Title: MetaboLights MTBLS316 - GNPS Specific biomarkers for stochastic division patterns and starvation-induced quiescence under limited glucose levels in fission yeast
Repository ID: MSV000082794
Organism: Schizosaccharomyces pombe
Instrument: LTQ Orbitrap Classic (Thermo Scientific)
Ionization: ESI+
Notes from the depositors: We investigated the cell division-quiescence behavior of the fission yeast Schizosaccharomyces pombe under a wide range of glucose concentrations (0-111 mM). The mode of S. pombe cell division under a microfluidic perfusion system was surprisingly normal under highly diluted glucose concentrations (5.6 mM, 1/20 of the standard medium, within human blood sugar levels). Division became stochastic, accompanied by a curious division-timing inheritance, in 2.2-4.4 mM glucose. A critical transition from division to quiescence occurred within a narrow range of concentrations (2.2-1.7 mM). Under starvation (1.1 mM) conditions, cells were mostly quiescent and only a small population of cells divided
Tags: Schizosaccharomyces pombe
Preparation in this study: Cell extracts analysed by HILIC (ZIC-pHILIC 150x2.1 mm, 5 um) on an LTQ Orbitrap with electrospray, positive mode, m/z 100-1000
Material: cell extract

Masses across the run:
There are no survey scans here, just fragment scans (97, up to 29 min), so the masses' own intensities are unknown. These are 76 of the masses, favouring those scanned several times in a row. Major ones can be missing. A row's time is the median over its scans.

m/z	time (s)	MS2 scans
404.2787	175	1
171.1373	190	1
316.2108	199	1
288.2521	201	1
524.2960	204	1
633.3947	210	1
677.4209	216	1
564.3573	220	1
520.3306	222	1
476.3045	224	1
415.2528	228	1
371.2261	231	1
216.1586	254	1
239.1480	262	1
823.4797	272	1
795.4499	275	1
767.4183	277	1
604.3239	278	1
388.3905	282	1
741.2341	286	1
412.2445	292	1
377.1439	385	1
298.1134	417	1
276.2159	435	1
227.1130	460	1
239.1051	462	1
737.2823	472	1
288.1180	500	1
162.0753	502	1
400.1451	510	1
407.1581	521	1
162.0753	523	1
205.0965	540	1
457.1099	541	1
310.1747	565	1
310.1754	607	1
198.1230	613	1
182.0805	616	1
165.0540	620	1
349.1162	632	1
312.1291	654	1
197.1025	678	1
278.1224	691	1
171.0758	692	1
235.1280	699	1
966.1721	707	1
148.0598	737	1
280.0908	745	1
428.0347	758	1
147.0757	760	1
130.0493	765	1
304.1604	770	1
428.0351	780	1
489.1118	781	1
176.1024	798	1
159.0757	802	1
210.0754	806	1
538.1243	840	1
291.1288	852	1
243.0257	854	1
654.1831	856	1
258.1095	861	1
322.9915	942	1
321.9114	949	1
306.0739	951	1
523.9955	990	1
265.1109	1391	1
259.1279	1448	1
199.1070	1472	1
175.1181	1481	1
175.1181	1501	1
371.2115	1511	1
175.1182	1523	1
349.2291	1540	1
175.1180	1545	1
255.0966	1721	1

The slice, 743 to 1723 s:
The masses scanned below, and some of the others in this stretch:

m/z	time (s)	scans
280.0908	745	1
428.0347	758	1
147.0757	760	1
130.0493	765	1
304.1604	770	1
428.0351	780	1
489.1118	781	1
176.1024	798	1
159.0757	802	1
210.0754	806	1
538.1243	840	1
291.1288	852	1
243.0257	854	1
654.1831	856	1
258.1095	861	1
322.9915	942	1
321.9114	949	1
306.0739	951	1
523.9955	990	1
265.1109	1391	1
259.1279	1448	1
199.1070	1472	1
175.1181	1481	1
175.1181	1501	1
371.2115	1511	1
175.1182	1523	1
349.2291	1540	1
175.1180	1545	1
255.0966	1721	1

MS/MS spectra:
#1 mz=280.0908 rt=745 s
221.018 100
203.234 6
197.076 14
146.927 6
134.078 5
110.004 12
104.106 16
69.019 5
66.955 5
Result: [M+Na]+ of C8H20NO6P; best candidate, uncertain: Glycero-3-phosphocholine, C[N+](C)(C)CCOP(=O)([O-])OCC(O)CO. (p = 0.64).
Fragment ions: m/z 104.106 C5H14NO+; m/z 221.018 C5H11NaO6P+
Candidates for C8H20NO6P [M+Na]+, with the chance of each: Glycero-3-phosphocholine, C[N+](C)(C)CCOP(=O)([O-])OCC(O)CO 0.64; beta-glycerylphosphocholine, C[N+](C)(C)CCOP(=O)([O-])OC(CO)CO 0.09; something else 0.27

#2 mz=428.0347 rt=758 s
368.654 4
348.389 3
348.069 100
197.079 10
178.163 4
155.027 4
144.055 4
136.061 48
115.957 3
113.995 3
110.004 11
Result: [M+H]+ of C10H15N5O10P2; best candidate, uncertain: Adenosine 5'-diphosphate, Nc1ncnc2c1ncn2C1OC(COP(=O)(O)OP(=O)(O)O)C(O)C1O. (p = 0.66). Likely class: Purine nucleotides.
Fragment ions: m/z 136.061 C5H6N5+; m/z 348.069 C10H15N5O7P+
Candidates for C10H15N5O10P2 [M+H]+, with the chance of each: Adenosine 5'-diphosphate, Nc1ncnc2c1ncn2C1OC(COP(=O)(O)OP(=O)(O)O)C(O)C1O 0.66; Adenosine 3',5'-diphosphate, Nc1ncnc2c1ncn2C1OC(COP(=O)(O)O)C(OP(=O)(O)O)C1O 0.04; something else 0.30

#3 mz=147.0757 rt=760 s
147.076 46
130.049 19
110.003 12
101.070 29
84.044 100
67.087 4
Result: Likely formula C5H10N2O3 ([M+H]+, ion C5H11N2O3+). (p = 0.79). Likely class: Carboxylic acids and derivatives.
Fragment ions: m/z 84.044 C4H6NO+; m/z 101.070 C4H9N2O+; m/z 130.049 C5H8NO3+; m/z 147.076 precursor
Candidates for C5H10N2O3 [M+H]+, with the chance of each: Glutamine, NC(=O)CCC(N)C(=O)O 0.34; something else 0.66

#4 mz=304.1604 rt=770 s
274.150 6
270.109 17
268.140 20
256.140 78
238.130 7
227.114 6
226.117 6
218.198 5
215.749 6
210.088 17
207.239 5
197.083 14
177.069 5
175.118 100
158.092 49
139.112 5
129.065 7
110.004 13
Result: Likely formula C11H21N5O5 ([M+H]+, ion C11H22N5O5+). (p = 0.78).
Fragment ions: m/z 129.065 C5H9N2O2+; m/z 158.092 C6H12N3O2+; m/z 175.118 C6H15N4O2+; m/z 210.088 C9H12N3O3+; m/z 226.117 C10H16N3O3+; m/z 238.130 C10H16N5O2+; m/z 256.140 C10H18N5O3+; m/z 268.140 C11H18N5O3+; m/z 274.150 C10H20N5O4+

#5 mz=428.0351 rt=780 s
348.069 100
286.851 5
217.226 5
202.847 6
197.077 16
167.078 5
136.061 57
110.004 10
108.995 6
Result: [M+H]+ of C10H15N5O10P2; best candidate, uncertain: Adenosine 5'-diphosphate, Nc1ncnc2c1ncn2C1OC(COP(=O)(O)OP(=O)(O)O)C(O)C1O. (p = 0.66). Likely class: Purine nucleotides.
Fragment ions: m/z 136.061 C5H6N5+; m/z 348.069 C10H15N5O7P+
Candidates for C10H15N5O10P2 [M+H]+, with the chance of each: Adenosine 5'-diphosphate, Nc1ncnc2c1ncn2C1OC(COP(=O)(O)OP(=O)(O)O)C(O)C1O 0.66; Adenosine 3',5'-diphosphate, Nc1ncnc2c1ncn2C1OC(COP(=O)(O)O)C(OP(=O)(O)O)C1O 0.04; something else 0.30

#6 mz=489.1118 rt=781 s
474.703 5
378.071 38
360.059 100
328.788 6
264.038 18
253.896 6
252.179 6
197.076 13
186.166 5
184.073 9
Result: Composition C14H27N4O11P2+; not identified further. (p = 1.00). Likely class: Pyrimidine nucleotides.
Fragment ions: m/z 184.073 C5H15NO4P+; m/z 252.179 C11H26NO5+; m/z 378.071 C10H22NO10P2+

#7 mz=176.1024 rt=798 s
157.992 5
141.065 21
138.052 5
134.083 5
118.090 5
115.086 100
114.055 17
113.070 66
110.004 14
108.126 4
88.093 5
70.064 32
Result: [M+H]+ of C6H13N3O3, probably Citrulline, NC(=O)NCCCC(N)C(=O)O. (p = 0.86). Likely class: Carboxylic acids and derivatives.
Fragment ions: m/z 70.064 C4H8N+; m/z 113.070 C5H9N2O+; m/z 114.055 C5H8NO2+; m/z 115.086 C5H11N2O+; m/z 141.065 C6H9N2O2+
Candidates for C6H13N3O3 [M+H]+, with the chance of each: Citrulline, NC(=O)NCCCC(N)C(=O)O 0.86; something else 0.14

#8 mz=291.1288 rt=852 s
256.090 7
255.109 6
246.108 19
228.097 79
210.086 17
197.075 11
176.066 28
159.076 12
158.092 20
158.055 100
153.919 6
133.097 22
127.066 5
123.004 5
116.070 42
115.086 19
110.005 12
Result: [M+H]+ of C10H18N4O6, probably Argininosuccinic acid, N=C(NCCCC(N)C(=O)O)NC(CC(=O)O)C(=O)O. (p = 0.72). Likely class: Carboxylic acids and derivatives.
Fragment ions: m/z 115.086 C5H11N2O+; m/z 116.070 C5H10NO2+ (piece *CCCC(N)C(=O)O); m/z 133.097 C5H13N2O2+ (piece *NCCCC(N)C(=O)O); m/z 158.055 C5H8N3O3+; m/z 158.092 C6H12N3O2+ (piece *C(=N)NCCCC(N)C(=O)O); m/z 159.076 C6H11N2O3+; m/z 176.066 C5H10N3O4+ (piece *NC(=N)NC(CC(=O)O)C(=O)O); m/z 210.086 C9H12N3O3+; m/z 228.097 C9H14N3O4+; m/z 246.108 C9H16N3O5+; m/z 255.109 C10H15N4O4+
Candidates for C10H18N4O6 [M+H]+, with the chance of each: Argininosuccinic acid, N=C(NCCCC(N)C(=O)O)NC(CC(=O)O)C(=O)O 0.72; something else 0.28

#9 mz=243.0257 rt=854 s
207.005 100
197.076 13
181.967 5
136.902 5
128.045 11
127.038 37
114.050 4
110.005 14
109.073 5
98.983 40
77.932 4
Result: Neutral losses: 2 H2O to 207.005. Candidate ion formulas, none certain: C6H12O8P+, score 0.41; C11H8NaO5+, score 0.11. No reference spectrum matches.

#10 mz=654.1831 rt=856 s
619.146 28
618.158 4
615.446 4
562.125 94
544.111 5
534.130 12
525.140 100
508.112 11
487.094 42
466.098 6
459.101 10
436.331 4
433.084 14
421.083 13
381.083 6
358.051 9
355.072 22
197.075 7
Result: Neutral losses: H2O + NH3 to 619.146, C5H7NO3 to 525.140. Formula: undetermined. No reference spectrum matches.

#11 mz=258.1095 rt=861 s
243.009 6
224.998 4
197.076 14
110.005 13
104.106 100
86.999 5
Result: Ion formula probably C8H21NO6P+. (p = 0.79). Likely class: Glycerophospholipids.
Fragment ions: m/z 104.106 C5H14NO+

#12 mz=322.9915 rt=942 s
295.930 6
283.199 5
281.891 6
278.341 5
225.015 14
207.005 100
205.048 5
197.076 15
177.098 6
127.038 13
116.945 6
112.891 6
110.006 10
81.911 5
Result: Ion formula probably C6H13O11P2+. Another ion of the same compound would help confirm this. Much of the strong signal is not assigned to this ion.

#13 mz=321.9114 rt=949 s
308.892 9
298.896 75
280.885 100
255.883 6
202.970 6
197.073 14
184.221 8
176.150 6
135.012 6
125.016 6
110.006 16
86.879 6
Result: Reads as inorganic or metal-containing ion. (p = 0.80)

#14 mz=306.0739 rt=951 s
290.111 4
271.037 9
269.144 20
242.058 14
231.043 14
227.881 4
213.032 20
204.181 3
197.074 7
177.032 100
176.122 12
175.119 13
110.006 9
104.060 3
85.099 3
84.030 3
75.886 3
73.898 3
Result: Neutral losses: CH2O2 + H2O to 242.058, C2H5NO2 to 231.043, C5H7NO3 to 177.032. Candidate ion formulas, none certain: C10H16N3O6S+, score 0.14. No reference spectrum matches.

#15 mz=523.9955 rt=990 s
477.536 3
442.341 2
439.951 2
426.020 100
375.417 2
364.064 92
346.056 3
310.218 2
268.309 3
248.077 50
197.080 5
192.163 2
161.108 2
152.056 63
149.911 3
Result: Likely formula C10H16N5O14P3 ([M+H]+, ion C10H17N5O14P3+). (p = 0.97).
Fragment ions: m/z 152.056 C5H6N5O+; m/z 426.020 C10H14N5O10P2+

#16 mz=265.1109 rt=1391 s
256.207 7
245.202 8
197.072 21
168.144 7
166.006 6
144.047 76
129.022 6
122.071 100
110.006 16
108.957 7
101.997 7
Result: Ion formula probably C12H17N4OS+. (p = 0.82). Likely class: Diazines.
Fragment ions: m/z 110.006 C5H4NS+; m/z 122.071 C6H8N3+; m/z 144.047 C6H10NOS+; m/z 166.006 C6H4N3OS+

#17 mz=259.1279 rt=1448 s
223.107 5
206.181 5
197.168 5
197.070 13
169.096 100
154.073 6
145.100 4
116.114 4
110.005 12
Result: Ion formula probably C11H19N2O5+. This scan alone may not settle the call. (p = 0.73).
Fragment ions: m/z 169.096 C8H13N2O2+; m/z 223.107 C11H15N2O3+

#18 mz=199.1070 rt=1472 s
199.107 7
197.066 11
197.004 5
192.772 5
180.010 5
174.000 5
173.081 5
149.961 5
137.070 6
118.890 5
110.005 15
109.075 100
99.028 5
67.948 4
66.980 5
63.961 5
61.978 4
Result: Likely formula C9H14N2O3 ([M+H]+, ion C9H15N2O3+). This scan alone may not settle the call. (p = 0.84).
Fragment ions: m/z 109.075 C6H9N2+; m/z 137.070 C7H9N2O+; m/z 199.107 precursor

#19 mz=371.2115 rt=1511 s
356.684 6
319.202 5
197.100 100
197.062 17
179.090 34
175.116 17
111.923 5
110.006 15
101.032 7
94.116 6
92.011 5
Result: Composition C12H28N8NaO4+; not identified further. (p = 0.97). Likely class: Carboxylic acids and derivatives.
Fragment ions: m/z 92.011 C3H3NNaO+; m/z 179.090 C6H12N4NaO+; m/z 197.100 C6H14N4NaO2+

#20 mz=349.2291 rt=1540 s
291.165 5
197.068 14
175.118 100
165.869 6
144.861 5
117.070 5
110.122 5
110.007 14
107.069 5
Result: [2M+H]+ of C6H14N4O2; a weak lead is Arginine, NC(N)=NCCCC(N)C(=O)O or something close to it. Another ion of the same compound would help confirm this. (p = 0.53).
Fragment ions: m/z 107.069 C4H11O3+; m/z 175.118 C6H15N4O2+

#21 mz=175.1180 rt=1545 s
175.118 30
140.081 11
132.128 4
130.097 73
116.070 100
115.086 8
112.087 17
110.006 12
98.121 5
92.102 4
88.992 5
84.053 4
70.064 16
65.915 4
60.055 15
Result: Comes out with scan 20, and the two masses fit one molecule, C6H14N4O2, as [2M+H]+ there and [M+H]+ here. C6H14N4O2, [M+H]+: Arginine or an isomer (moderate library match). OC(=O)C(N)CCCNC(=N)N. Class: Organic acids and derivatives / Carboxylic acids and derivatives.
Fragment ions: m/z 70.064 C4H8N+; m/z 112.087 C5H10N3+; m/z 116.070 C5H10NO2+; m/z 130.097 C5H12N3O+; m/z 175.118 precursor

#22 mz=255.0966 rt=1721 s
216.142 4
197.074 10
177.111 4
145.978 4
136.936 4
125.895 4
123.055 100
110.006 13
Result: Composition C11H15N2O5+; not identified further. This scan alone may not settle the call. (p = 0.97).
Fragment ions: m/z 123.055 C6H7N2O+

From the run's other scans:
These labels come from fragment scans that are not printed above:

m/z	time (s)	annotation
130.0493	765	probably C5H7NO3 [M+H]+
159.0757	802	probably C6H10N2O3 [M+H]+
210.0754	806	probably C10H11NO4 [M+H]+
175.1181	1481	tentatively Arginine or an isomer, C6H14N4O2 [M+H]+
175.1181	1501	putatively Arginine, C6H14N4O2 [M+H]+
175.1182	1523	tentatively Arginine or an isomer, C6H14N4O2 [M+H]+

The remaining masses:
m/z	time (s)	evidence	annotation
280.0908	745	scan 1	tentatively Glycero-3-phosphocholine, C8H20NO6P [M+Na]+
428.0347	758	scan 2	tentatively Adenosine 5'-diphosphate, C10H15N5O10P2 [M+H]+
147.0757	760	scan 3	probably C5H10N2O3 [M+H]+
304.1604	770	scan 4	probably C11H21N5O5 [M+H]+
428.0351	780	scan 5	tentatively Adenosine 5'-diphosphate, C10H15N5O10P2 [M+H]+
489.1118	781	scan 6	C14H27N4O11P2+
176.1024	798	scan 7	likely Citrulline, C6H13N3O3 [M+H]+
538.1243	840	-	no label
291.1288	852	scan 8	likely Argininosuccinic acid, C10H18N4O6 [M+H]+
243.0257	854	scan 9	no label
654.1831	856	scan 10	no label
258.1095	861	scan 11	tentatively C8H21NO6P+
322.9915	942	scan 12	tentatively C6H13O11P2+ (the spectrum may be mixed)
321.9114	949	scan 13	probably an inorganic or metal-containing ion
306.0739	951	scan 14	no label
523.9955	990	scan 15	probably C10H16N5O14P3 [M+H]+
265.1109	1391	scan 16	tentatively C12H17N4OS+
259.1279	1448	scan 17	tentatively C11H19N2O5+
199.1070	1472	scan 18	probably C9H14N2O3 [M+H]+
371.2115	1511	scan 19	C12H28N8NaO4+
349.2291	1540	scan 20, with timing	probably [2M+H]+ of the molecule that gives 175.1180 (tentatively Arginine or an isomer)
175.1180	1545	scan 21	tentatively Arginine or an isomer, C6H14N4O2 [M+H]+
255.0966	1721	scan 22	probably C11H15N2O5+

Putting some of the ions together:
- At 1545 s, 2 masses probably come from one molecule, tentatively Arginine or an isomer (C6H14N4O2): 175.1180 [M+H]+ and 349.2291 [2M+H]+.